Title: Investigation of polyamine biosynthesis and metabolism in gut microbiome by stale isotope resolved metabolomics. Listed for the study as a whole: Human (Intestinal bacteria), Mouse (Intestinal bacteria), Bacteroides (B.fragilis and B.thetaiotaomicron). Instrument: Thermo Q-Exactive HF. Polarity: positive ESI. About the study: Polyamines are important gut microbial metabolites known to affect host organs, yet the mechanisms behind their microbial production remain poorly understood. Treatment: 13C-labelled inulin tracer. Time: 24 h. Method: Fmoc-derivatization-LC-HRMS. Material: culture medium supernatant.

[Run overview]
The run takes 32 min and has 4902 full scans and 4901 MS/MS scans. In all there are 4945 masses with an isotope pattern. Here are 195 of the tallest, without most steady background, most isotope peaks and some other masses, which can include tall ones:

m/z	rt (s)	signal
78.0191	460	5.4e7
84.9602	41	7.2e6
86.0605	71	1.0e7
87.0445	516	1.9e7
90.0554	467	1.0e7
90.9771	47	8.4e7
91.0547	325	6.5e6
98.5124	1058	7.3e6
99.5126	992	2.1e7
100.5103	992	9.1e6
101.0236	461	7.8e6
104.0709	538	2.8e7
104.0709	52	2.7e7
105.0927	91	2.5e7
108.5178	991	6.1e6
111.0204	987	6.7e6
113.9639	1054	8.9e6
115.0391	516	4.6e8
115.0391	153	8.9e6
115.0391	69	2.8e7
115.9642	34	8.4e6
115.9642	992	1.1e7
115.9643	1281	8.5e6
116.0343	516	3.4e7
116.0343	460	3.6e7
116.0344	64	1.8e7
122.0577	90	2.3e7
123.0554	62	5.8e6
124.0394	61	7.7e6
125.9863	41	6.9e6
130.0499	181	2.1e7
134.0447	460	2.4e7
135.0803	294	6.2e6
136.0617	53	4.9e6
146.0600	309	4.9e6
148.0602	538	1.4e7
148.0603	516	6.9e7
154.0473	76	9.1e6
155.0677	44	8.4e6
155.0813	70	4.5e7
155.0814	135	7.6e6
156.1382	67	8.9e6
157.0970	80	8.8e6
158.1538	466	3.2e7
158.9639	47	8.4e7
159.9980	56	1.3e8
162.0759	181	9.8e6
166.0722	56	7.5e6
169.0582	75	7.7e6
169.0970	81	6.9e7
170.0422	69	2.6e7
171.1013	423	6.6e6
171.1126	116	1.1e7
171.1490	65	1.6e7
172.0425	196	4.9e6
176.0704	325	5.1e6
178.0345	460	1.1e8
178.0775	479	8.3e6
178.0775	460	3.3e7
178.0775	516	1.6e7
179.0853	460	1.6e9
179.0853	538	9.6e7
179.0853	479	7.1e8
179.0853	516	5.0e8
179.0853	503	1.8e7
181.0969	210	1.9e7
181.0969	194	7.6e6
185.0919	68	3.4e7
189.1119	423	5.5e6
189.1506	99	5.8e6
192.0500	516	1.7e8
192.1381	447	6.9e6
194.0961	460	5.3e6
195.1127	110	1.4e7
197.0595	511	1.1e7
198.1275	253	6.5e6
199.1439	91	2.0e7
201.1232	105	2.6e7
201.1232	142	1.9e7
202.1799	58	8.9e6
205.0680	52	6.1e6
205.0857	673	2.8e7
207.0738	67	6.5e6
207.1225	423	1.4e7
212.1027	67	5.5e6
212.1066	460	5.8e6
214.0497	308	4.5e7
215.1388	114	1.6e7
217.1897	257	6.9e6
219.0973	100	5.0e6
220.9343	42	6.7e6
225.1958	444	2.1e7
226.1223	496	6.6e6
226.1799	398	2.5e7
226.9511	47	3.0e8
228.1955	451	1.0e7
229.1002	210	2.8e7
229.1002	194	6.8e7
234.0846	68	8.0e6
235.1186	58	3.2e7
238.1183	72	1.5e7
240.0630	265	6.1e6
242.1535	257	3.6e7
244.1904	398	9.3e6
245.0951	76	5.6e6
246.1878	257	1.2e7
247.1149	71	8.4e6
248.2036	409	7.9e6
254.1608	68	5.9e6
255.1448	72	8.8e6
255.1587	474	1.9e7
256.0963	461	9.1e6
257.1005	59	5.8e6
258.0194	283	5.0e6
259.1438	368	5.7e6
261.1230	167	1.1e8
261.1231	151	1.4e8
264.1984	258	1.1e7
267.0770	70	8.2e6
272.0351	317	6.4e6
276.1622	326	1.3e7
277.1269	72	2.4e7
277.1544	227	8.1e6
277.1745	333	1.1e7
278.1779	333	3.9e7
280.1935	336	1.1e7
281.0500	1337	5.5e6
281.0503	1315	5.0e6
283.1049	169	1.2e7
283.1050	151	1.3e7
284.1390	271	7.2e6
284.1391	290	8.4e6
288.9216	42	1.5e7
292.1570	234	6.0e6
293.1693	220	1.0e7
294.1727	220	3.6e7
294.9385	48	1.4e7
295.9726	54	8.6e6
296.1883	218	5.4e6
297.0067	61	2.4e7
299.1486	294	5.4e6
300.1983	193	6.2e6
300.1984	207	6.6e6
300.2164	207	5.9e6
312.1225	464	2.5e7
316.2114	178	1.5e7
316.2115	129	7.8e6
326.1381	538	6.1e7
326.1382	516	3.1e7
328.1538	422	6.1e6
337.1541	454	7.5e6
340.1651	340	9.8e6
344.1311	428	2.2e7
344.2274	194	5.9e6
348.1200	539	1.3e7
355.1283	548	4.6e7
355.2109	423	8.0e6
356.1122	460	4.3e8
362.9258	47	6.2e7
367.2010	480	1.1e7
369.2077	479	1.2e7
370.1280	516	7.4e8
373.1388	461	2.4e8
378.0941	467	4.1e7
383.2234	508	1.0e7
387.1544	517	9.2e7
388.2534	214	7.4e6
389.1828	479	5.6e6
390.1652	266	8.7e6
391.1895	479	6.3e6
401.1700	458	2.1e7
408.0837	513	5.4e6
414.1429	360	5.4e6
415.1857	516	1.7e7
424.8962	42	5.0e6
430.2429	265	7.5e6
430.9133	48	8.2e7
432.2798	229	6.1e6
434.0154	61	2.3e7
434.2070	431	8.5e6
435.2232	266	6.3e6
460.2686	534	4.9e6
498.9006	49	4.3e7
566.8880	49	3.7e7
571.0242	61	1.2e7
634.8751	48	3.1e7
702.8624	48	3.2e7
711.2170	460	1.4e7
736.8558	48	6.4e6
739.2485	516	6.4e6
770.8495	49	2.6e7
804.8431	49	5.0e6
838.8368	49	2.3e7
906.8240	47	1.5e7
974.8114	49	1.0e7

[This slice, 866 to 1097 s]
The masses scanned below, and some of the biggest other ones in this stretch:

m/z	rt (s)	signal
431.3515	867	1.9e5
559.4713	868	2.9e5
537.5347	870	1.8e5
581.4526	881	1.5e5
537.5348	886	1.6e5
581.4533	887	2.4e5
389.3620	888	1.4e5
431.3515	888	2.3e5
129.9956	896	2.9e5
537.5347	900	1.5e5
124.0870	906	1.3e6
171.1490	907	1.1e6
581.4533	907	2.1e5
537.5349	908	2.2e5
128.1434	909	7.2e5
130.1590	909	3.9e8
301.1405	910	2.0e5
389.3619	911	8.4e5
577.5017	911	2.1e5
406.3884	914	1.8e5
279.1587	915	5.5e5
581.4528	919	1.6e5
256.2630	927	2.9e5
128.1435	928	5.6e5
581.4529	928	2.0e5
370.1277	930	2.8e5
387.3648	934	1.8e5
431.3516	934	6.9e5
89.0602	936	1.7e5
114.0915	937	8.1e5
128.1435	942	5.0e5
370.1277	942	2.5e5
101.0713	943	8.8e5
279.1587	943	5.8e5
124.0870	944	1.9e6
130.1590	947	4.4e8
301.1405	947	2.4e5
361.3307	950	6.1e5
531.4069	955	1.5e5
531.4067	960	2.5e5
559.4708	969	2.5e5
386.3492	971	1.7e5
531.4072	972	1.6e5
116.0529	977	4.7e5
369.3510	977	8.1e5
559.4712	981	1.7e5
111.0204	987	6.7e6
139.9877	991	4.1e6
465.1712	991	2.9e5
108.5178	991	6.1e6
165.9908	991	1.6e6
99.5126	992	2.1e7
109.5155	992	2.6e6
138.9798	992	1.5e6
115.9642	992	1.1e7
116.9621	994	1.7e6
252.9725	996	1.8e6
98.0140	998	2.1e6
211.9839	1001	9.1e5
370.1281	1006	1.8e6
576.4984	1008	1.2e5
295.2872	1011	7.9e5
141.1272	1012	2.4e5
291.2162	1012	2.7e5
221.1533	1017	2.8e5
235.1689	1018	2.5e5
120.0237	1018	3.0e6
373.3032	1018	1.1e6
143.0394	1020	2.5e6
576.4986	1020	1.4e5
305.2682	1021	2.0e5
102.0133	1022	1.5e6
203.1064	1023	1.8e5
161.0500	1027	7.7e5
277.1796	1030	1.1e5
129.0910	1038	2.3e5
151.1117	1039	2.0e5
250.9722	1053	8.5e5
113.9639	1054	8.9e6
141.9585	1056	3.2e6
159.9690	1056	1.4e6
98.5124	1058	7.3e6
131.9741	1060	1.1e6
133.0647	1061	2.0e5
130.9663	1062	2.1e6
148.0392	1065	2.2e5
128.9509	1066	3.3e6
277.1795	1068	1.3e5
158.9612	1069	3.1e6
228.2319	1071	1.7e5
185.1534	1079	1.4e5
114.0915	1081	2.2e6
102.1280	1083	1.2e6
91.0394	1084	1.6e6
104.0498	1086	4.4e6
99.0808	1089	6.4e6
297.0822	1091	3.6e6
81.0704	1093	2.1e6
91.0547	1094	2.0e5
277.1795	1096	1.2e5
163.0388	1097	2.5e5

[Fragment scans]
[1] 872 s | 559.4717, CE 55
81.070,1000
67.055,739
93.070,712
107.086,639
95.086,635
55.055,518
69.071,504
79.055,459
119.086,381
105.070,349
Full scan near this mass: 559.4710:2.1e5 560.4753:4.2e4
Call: Ion formula probably C36H63O4+.

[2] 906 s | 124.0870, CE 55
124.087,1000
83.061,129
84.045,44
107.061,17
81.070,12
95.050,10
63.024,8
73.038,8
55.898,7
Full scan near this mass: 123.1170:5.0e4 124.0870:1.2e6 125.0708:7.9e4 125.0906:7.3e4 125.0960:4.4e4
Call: The ion is C6H10N3+.

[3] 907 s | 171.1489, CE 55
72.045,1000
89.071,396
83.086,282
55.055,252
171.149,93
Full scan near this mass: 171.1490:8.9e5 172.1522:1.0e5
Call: Ion C9H19N2O+, likely [M+H]+ of C9H18N2O; structure open.
Chance of each structure for C9H18N2O [M+H]+: 3-Cyclohexyl-1,1-dimethylurea, CN(C)C(=O)NC1CCCCC1 0.26; other 0.74

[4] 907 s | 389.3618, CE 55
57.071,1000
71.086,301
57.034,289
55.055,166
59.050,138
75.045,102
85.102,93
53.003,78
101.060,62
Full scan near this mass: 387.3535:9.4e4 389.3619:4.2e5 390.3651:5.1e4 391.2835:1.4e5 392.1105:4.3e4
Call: Ion C23H49O4+, likely [M+H]+ of C23H48O4; structure open. Likely class: Glycerolipids.
Chance of each structure for C23H48O4 [M+H]+: CCCCCCCCCCCCCCCCCCOCC(O)COCCO (in silico) 0.08; 3-(2-octadecoxyethoxy)propane-1,2-diol, CCCCCCCCCCCCCCCCCCOCCOCC(O)CO 0.06; CC(C)CCCCCCCCCCCCCCCOCC(O)COCCO (in silico) 0.04; other 0.82

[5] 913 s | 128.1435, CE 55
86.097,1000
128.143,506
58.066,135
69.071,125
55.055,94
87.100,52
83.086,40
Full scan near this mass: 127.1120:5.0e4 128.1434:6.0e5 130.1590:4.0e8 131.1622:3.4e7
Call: Ion C8H18N+, likely [M+H]+ of C8H17N; structure open.

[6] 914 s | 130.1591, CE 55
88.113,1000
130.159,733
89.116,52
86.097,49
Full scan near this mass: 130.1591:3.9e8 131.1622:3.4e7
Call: The ion is C8H20N+. Likely class: Organonitrogen compounds.

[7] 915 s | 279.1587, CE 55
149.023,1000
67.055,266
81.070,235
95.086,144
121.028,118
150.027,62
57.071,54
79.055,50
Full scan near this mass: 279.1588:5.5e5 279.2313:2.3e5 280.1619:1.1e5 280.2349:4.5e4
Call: Putatively Dibutyl phthalate (C16H22O4, [M+H]+): CCCCOC(=O)c1ccccc1C(=O)OCCCC Isomers are not excluded.

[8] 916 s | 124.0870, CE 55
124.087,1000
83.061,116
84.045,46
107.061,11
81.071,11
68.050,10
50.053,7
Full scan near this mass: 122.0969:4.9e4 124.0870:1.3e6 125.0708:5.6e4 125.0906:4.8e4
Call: The ion is C6H10N3+.

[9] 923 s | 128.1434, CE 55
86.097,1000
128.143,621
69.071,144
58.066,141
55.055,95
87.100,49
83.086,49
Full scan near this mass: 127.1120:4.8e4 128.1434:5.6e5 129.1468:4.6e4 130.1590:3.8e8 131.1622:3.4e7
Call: Ion C8H18N+, likely [M+H]+ of C8H17N; structure open.

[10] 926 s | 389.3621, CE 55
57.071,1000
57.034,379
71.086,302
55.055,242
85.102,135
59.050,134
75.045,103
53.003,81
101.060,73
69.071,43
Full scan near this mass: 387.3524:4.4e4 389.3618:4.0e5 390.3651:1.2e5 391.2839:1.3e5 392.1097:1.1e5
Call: Ion C23H49O4+, likely [M+H]+ of C23H48O4; structure open. Likely class: Glycerolipids.
Chance of each structure for C23H48O4 [M+H]+: CCCCCCCCCCCCCCCCCCOCC(O)COCCO (in silico) 0.08; 3-(2-octadecoxyethoxy)propane-1,2-diol, CCCCCCCCCCCCCCCCCCOCCOCC(O)CO 0.06; CC(C)CCCCCCCCCCCCCCCOCC(O)COCCO (in silico) 0.04; other 0.82

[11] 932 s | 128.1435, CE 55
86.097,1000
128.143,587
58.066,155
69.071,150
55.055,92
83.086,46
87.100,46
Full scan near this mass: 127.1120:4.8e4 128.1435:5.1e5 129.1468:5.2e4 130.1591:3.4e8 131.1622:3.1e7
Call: Ion C8H18N+, likely [M+H]+ of C8H17N; structure open.

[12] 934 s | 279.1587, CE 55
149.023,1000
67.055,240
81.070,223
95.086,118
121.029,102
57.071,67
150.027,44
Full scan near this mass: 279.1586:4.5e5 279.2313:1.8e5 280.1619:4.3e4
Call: [M+H]+ of Dibutyl phthalate (C16H22O4); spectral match. CCCCOC(=O)c1ccccc1C(=O)OCCCC Regioisomers cannot be ruled out by MS2. (Benzenoids / Benzene and substituted derivatives)

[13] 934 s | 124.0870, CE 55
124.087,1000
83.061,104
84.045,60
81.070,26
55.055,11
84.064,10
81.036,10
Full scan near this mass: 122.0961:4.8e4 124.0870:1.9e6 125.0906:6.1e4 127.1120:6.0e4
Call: The ion is C6H10N3+.

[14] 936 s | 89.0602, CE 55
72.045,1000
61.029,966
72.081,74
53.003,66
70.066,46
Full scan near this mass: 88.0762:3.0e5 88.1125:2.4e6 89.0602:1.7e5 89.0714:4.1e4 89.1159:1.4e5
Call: Precursor loses C2H4 to 61.029. The spectrum may be mixed.

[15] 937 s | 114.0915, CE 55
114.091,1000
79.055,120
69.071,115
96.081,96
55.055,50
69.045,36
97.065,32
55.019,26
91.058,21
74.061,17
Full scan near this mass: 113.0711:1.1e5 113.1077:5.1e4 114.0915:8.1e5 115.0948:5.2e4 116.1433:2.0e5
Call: The ion is C6H12NO+.

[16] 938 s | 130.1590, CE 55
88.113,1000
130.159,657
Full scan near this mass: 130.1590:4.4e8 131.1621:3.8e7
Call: The ion is C8H20N+. Likely class: Organonitrogen compounds.

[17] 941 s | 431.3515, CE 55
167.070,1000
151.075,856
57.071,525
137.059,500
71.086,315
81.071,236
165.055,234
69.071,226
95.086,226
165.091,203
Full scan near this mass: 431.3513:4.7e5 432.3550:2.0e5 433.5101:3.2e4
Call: Ion formula probably C28H47O3+.
Chance of each structure for C28H46O3 [M+H]+: CC(=CCC1=C(O)C(C)=C(C)C(=O)C1=O)CCCC(C)CCCC(C)CCCC(C)C 0.09; CC1=C(C)C2=C(CCC(C)(CCCC(C)CCCC(C)CCCC(C)C)O2)C(=O)C1=O 0.07; COC1=C(CC=C(C)CCCC(C)CCCC(C)CCCC(C)C)C(=O)C(C)=CC1=O 0.04; Cc1c(O)cc2c(c1C)OC(C)(CCCC(C)CCCC(C)CCCC(C)C)CC2=O 0.03; other 0.77

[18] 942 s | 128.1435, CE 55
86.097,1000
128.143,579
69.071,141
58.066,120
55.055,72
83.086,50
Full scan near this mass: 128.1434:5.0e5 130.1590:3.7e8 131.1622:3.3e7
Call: Ion C8H18N+, likely [M+H]+ of C8H17N; structure open.

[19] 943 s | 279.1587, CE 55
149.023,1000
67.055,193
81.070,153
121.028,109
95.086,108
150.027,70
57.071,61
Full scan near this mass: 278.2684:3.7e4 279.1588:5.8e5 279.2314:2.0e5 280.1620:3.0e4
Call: Dibutyl phthalate, C16H22O4, [M+H]+, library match (level 2). SMILES CCCCOC(=O)c1ccccc1C(=O)OCCCC Isomers are not excluded.

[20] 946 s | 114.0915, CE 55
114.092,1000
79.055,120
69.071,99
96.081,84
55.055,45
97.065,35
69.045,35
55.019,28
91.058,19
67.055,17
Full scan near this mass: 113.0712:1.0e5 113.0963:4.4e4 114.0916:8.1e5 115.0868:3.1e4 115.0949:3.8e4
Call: The ion is C6H12NO+.

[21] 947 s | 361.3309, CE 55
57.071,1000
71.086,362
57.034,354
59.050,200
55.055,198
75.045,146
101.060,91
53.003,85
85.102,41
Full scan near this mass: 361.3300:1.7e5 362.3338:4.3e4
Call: Ion C21H45O4+, likely [M+H]+ of C21H44O4; structure open. Likely class: Glycerolipids.
Chance of each structure for C21H44O4 [M+H]+: 1-hexadecoxy-3-(2-hydroxyethoxy)propan-2-ol, CCCCCCCCCCCCCCCCOCC(O)COCCO 0.44; 3-(2-hexadecoxyethoxy)propane-1,2-diol, CCCCCCCCCCCCCCCCOCCOCC(O)CO 0.06; CCCCCCCCCCCCCCCCOCC(CO)OCCO (in silico) 0.03; other 0.47

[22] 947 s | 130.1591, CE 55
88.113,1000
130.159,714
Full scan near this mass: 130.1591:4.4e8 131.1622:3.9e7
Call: The ion is C8H20N+. Likely class: Organonitrogen compounds.

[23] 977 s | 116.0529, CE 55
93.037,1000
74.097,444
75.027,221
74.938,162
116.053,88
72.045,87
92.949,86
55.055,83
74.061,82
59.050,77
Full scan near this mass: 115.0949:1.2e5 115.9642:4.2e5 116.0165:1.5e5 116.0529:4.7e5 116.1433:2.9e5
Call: Ion formula probably C5H10NS+. This spectrum alone may not be enough to confirm it. Some main peaks are unassigned, so the spectrum may be mixed. The spectrum may be mixed.

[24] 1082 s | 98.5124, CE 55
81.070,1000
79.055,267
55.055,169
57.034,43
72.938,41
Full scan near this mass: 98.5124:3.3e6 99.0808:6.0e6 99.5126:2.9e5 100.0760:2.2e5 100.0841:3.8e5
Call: No annotation. The spectrum may be mixed.

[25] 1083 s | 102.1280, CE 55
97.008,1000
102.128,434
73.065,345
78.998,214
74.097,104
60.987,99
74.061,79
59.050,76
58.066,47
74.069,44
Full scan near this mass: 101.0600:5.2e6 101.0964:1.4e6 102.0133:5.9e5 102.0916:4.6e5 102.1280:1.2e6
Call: Ion formula probably C6H16N+. This spectrum alone may not be enough to confirm it. Some main peaks are unassigned, so the spectrum may be mixed. The spectrum may be mixed.

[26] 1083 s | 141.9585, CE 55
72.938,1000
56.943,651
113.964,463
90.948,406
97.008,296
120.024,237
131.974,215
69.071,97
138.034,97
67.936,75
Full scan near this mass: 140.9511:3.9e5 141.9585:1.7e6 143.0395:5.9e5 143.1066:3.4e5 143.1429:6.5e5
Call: Likely inorganic or metal-containing ion.

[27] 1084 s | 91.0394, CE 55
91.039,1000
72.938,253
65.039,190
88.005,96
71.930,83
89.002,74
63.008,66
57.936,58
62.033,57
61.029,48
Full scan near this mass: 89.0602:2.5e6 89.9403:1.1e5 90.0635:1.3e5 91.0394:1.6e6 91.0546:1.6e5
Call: Precursor loses C2H4 to 63.008, CH2O to 61.029.

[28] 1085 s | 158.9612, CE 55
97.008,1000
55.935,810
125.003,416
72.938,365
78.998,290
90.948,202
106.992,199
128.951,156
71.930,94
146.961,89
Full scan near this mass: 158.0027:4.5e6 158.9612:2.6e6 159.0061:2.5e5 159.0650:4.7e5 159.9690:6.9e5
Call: Likely inorganic or metal-containing ion.

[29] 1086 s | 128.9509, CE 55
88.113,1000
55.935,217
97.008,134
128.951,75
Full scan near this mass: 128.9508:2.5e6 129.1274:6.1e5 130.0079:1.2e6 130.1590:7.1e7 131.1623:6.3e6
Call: Reads as iron adduct ion (FeC2H3NO2+).

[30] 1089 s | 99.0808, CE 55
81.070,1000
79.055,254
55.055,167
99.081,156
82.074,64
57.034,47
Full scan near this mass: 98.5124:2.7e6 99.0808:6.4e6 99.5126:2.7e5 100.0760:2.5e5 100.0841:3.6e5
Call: Precursor loses H2O to 81.070. Ion C6H11O+, likely [M+H]+ of C6H10O; structure open.
Chance of each structure for C6H10O [M+H]+: Cyclohexanone, O=C1CCCCC1 0.25; 3-methylcyclopentanone, CC1CCC(=O)C1 0.08; 4-hexen-3-one, CC=CC(=O)CC 0.07; other 0.60

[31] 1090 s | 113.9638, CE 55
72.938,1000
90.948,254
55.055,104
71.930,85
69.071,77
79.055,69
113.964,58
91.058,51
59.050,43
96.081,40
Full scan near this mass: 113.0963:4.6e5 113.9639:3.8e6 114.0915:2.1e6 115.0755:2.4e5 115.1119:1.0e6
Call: Reads as iron adduct ion (FeC2H4NO+).

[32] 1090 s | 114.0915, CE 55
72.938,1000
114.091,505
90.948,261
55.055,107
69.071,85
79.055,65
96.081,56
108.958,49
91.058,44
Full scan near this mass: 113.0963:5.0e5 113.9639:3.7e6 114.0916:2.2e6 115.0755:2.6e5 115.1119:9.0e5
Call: Ion formula probably C6H12NO+. Some main peaks are unassigned, so the spectrum may be mixed. The spectrum may be mixed.

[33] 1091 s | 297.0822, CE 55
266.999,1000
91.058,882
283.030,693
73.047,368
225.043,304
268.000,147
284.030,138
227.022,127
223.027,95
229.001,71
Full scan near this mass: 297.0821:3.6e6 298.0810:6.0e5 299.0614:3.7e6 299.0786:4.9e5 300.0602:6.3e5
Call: Likely siloxane background ion.

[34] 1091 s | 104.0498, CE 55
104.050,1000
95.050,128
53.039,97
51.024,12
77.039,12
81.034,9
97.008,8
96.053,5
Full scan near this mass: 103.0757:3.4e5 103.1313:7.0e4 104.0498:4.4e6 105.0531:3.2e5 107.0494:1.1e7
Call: By mass alone: 77.039 C6H5+.

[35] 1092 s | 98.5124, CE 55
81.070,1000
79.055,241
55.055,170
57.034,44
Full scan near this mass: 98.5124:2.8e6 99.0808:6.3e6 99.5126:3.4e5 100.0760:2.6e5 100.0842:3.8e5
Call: Unknown. The spectrum may be mixed.

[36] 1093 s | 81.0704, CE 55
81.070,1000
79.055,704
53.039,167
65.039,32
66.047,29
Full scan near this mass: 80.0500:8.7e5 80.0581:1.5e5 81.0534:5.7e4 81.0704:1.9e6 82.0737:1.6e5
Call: Precursor loses C2H4 to 53.039. By mass alone: 79.055 C6H7+.

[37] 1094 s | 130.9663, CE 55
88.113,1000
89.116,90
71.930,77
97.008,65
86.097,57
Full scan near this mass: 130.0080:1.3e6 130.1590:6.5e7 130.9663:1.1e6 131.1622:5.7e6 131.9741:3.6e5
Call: Unassigned. The spectrum may be mixed.

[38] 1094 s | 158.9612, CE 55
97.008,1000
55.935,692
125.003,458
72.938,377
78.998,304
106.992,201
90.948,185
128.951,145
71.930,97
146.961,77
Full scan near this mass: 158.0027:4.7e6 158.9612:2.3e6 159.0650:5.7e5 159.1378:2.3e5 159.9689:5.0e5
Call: Likely inorganic or metal-containing ion.

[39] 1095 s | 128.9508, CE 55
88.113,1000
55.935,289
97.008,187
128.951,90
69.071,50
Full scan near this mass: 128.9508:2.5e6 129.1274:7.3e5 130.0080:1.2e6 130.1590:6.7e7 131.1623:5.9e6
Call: Reads as iron adduct ion (FeC2H3NO2+).

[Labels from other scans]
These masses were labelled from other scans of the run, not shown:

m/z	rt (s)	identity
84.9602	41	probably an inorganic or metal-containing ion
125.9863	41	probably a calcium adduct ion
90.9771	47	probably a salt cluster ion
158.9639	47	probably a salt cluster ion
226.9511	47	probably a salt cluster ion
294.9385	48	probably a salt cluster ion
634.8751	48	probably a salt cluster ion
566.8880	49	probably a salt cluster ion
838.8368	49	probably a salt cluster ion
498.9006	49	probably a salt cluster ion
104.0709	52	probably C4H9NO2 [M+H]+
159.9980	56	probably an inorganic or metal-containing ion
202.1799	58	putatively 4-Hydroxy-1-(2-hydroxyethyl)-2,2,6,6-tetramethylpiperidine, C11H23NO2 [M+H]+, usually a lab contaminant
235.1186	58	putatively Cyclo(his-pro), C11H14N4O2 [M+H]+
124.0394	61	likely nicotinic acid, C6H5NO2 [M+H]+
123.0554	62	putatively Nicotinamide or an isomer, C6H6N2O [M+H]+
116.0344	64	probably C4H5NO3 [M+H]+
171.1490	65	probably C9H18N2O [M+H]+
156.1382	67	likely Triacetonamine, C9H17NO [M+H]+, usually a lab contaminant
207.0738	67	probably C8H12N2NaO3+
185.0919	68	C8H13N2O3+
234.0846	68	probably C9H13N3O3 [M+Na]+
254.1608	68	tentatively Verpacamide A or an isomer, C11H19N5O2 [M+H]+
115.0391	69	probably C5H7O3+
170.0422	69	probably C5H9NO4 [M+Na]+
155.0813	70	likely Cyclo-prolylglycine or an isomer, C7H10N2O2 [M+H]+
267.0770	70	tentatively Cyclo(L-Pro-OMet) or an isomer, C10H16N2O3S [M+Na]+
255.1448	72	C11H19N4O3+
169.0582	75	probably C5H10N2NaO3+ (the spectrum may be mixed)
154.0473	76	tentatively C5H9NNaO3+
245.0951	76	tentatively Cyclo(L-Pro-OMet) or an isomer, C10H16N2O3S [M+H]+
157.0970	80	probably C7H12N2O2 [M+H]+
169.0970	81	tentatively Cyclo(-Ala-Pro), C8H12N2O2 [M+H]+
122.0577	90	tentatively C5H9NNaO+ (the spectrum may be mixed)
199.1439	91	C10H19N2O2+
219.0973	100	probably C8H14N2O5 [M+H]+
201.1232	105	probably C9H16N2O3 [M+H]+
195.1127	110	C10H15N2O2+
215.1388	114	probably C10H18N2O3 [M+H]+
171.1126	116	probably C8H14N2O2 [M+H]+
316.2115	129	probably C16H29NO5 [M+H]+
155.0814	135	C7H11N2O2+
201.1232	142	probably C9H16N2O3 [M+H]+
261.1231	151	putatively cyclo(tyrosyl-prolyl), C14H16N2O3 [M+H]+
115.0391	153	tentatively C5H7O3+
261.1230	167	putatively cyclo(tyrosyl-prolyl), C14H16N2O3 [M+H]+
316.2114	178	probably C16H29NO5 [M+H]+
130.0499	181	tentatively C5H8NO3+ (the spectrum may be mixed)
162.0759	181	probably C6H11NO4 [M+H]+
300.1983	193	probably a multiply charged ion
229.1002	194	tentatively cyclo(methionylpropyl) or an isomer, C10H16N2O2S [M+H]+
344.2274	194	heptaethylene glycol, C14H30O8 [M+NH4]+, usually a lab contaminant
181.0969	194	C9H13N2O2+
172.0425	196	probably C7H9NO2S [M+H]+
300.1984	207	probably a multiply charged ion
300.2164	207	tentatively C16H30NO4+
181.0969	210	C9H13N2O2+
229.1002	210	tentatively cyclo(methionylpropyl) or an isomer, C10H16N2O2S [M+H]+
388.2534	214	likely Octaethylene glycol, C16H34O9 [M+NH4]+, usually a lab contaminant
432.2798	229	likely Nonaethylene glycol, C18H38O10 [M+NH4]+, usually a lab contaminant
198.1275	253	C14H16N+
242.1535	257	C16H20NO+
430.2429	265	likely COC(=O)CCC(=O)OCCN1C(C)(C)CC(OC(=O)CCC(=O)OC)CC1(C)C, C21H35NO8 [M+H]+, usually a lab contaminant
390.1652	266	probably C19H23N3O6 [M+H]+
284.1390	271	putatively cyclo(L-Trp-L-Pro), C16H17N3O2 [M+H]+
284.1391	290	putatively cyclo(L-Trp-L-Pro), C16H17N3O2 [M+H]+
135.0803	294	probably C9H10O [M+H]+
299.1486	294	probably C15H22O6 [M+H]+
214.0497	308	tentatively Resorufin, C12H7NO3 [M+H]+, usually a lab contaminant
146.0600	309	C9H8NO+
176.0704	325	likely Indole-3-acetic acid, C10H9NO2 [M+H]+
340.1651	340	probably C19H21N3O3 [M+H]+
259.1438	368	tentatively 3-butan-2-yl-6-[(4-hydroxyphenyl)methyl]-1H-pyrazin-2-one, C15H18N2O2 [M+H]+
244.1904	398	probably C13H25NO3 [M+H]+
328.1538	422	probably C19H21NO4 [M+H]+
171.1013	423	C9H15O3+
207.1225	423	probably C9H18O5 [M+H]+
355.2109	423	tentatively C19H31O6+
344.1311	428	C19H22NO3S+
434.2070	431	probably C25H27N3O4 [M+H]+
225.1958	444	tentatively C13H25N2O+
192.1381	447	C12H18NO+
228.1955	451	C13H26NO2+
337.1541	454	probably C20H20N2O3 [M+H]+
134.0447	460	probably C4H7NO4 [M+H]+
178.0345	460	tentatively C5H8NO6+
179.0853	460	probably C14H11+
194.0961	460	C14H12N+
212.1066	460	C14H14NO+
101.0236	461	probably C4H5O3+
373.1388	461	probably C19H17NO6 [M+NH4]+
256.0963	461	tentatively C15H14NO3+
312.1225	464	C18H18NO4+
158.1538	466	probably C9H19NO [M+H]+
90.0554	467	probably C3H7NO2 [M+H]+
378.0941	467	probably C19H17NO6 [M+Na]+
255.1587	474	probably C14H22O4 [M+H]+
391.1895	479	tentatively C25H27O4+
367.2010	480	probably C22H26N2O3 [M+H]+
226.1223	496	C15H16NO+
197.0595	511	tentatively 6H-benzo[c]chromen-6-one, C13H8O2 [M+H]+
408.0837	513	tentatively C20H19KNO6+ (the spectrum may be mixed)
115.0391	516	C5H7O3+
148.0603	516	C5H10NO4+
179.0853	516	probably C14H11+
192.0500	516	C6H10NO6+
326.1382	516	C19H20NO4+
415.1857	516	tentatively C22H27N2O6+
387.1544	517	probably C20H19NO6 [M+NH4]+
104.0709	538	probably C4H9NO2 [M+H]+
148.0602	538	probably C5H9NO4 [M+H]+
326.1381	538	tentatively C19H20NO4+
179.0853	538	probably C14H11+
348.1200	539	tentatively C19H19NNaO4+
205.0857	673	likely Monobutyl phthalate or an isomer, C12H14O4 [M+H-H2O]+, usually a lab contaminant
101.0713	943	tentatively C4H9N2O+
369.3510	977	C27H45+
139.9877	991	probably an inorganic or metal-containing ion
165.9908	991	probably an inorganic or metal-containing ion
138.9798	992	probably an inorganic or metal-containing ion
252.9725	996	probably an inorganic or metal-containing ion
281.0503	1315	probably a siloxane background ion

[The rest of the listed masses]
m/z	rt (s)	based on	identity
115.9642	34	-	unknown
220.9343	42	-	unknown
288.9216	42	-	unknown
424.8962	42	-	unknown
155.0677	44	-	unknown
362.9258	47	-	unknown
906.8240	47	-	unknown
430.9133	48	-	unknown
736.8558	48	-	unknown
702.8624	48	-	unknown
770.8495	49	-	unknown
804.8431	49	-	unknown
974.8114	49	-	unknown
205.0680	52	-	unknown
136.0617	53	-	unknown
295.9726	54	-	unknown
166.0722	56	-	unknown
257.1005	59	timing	probably [M+Na]+ of the molecule that gives 235.1186 (putatively Cyclo(his-pro))
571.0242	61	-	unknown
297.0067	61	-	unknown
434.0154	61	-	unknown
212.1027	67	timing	probably [M+H]+ of the molecule that gives 234.0846 (C9H13N3O3)
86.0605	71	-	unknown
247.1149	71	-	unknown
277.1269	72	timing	probably [M+Na]+ of the molecule that gives 255.1448 (C11H18N4O3)
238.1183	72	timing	probably [M+H-NH3]+ of the molecule that gives 255.1448 (C11H18N4O3)
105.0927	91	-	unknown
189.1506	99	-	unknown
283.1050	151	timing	probably [M+Na]+ of the molecule that gives 261.1231 (putatively cyclo(tyrosyl-prolyl))
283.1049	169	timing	probably [M+Na]+ of the molecule that gives 261.1230 (putatively cyclo(tyrosyl-prolyl))
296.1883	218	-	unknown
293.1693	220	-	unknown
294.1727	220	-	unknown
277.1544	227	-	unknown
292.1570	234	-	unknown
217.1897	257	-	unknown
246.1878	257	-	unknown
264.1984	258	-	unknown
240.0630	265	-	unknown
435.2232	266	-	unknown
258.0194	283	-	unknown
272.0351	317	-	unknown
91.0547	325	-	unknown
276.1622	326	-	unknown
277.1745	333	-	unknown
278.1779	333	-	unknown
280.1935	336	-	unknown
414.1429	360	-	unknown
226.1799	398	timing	probably [M+H-H2O]+ of the molecule that gives 244.1904 (C13H25NO3)
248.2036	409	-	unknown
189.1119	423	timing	probably [M+H-H2O]+ of the molecule that gives 207.1225 (C9H18O5)
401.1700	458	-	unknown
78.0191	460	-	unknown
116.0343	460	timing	probably [M+H-H2O]+ of the molecule that gives 134.0447 (C4H7NO4)
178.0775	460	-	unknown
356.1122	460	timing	probably [M+H]+ of the molecule that gives 373.1388 (C19H17NO6)
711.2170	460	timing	probably [2M+H]+ of the molecule that gives 373.1388 (C19H17NO6)
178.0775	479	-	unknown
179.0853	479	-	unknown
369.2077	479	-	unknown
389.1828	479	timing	probably [M+Na]+ of the molecule that gives 367.2010 (C22H26N2O3)
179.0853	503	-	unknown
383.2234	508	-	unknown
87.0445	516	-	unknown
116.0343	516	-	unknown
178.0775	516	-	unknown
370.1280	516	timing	probably [M+H]+ of the molecule that gives 387.1544 (C20H19NO6)
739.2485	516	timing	probably [2M+H]+ of the molecule that gives 387.1544 (C20H19NO6)
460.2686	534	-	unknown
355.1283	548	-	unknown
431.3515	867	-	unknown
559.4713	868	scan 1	tentatively C36H63O4+
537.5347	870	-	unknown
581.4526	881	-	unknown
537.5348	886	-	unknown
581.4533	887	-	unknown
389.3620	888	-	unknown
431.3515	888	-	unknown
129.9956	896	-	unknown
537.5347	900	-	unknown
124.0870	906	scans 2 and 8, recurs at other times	C6H10N3+ (perhaps background, or a peak's tail)
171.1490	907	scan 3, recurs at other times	probably C9H18N2O [M+H]+ (perhaps background, or a peak's tail)
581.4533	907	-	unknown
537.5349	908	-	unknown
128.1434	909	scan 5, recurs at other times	probably C8H17N [M+H]+ (perhaps background, or a peak's tail)
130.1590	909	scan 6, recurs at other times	C8H20N+ (perhaps background, or a peak's tail)
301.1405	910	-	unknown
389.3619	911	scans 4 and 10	probably C23H48O4 [M+H]+
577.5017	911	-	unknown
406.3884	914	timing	probably [M+NH4]+ of the molecule that gives 389.3619 (C23H48O4)
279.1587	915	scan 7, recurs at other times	putatively Dibutyl phthalate or an isomer, C16H22O4 [M+H]+, usually a lab contaminant (perhaps background, or a peak's tail)
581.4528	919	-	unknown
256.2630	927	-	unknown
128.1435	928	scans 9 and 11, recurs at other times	probably C8H17N [M+H]+ (perhaps background, or a peak's tail)
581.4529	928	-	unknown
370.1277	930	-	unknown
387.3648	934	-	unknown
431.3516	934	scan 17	tentatively C28H47O3+
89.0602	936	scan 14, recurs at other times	unknown (perhaps background, or a peak's tail)
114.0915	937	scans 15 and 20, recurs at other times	C6H12NO+ (perhaps background, or a peak's tail)
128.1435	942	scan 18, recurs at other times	probably C8H17N [M+H]+ (perhaps background, or a peak's tail)
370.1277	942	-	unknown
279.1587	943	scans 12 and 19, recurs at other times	putatively Dibutyl phthalate or an isomer, C16H22O4 [M+H]+, usually a lab contaminant (perhaps background, or a peak's tail)
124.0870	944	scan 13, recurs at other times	C6H10N3+ (perhaps background, or a peak's tail)
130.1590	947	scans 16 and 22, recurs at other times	C8H20N+ (perhaps background, or a peak's tail)
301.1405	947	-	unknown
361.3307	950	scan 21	probably C21H44O4 [M+H]+
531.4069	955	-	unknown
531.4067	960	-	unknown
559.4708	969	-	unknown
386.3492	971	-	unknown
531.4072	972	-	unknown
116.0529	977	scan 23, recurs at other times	tentatively C5H10NS+ (the spectrum may be mixed) (perhaps background, or a peak's tail)
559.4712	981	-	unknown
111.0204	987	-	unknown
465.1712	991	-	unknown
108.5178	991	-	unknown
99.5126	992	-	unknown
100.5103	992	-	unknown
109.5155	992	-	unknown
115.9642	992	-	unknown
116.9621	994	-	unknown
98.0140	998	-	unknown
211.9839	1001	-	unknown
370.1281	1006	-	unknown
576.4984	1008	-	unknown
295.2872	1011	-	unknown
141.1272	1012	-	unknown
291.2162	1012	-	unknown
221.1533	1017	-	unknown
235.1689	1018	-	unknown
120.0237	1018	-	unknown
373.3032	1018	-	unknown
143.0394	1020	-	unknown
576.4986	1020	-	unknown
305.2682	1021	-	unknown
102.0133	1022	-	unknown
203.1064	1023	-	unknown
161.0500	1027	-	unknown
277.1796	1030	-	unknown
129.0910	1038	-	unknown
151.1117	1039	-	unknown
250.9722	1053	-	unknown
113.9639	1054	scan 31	probably an iron adduct ion
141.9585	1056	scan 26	probably an inorganic or metal-containing ion
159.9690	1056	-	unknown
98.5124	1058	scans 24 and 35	unknown
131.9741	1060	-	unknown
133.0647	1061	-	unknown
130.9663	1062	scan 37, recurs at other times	unknown (perhaps background, or a peak's tail)
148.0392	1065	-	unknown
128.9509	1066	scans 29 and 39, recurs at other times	probably an iron adduct ion (perhaps background, or a peak's tail)
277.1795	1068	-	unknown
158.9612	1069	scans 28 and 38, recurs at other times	probably an inorganic or metal-containing ion (perhaps background, or a peak's tail)
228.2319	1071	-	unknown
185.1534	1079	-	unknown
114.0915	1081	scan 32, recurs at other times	tentatively C6H12NO+ (the spectrum may be mixed) (perhaps background, or a peak's tail)
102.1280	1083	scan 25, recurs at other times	tentatively C6H16N+ (the spectrum may be mixed) (perhaps background, or a peak's tail)
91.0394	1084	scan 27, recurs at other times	unknown (perhaps background, or a peak's tail)
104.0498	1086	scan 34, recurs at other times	unknown (perhaps background, or a peak's tail)
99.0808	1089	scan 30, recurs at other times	probably C6H10O [M+H]+ (perhaps background, or a peak's tail)
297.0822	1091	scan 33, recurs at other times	probably a siloxane background ion (perhaps background, or a peak's tail)
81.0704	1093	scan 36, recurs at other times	unknown (perhaps background, or a peak's tail)
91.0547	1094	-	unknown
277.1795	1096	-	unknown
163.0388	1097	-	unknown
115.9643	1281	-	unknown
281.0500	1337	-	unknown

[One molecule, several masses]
- At 58 s, 2 masses probably come from one molecule, putatively Cyclo(his-pro) (C11H14N4O2): 235.1186 [M+H]+ and 257.1005 [M+Na]+.
- At 68 s, 2 masses probably come from one molecule, C9H13N3O3: 234.0846 [M+Na]+ and 212.1027 [M+H]+.
- At 72 s, 3 masses probably come from one molecule, C11H18N4O3: 255.1448 [M+H]+, 277.1269 [M+Na]+ and 238.1183 [M+H-NH3]+.
- At 151 s, 2 masses probably come from one molecule, putatively cyclo(tyrosyl-prolyl) (C14H16N2O3): 261.1231 [M+H]+ and 283.1050 [M+Na]+.
- At 167 s, 2 masses probably come from one molecule, putatively cyclo(tyrosyl-prolyl) (C14H16N2O3): 261.1230 [M+H]+ and 283.1049 [M+Na]+.
- At 398 s, 2 masses probably come from one molecule, C13H25NO3: 244.1904 [M+H]+ and 226.1799 [M+H-H2O]+.
- At 423 s, 2 masses probably come from one molecule, C9H18O5: 207.1225 [M+H]+ and 189.1119 [M+H-H2O]+.
- At 460 s, 2 masses probably come from one molecule, C4H7NO4: 134.0447 [M+H]+ and 116.0343 [M+H-H2O]+.
- At 461 s, 3 masses probably come from one molecule, C19H17NO6: 373.1388 [M+NH4]+, 356.1122 [M+H]+ and 711.2170 [2M+H]+.
- At 480 s, 2 masses probably come from one molecule, C22H26N2O3: 367.2010 [M+H]+ and 389.1828 [M+Na]+.
- At 517 s, 3 masses probably come from one molecule, C20H19NO6: 387.1544 [M+NH4]+, 370.1280 [M+H]+ and 739.2485 [2M+H]+.
- At 911 s, 2 masses probably come from one molecule, C23H48O4: 389.3619 [M+H]+ and 406.3884 [M+NH4]+.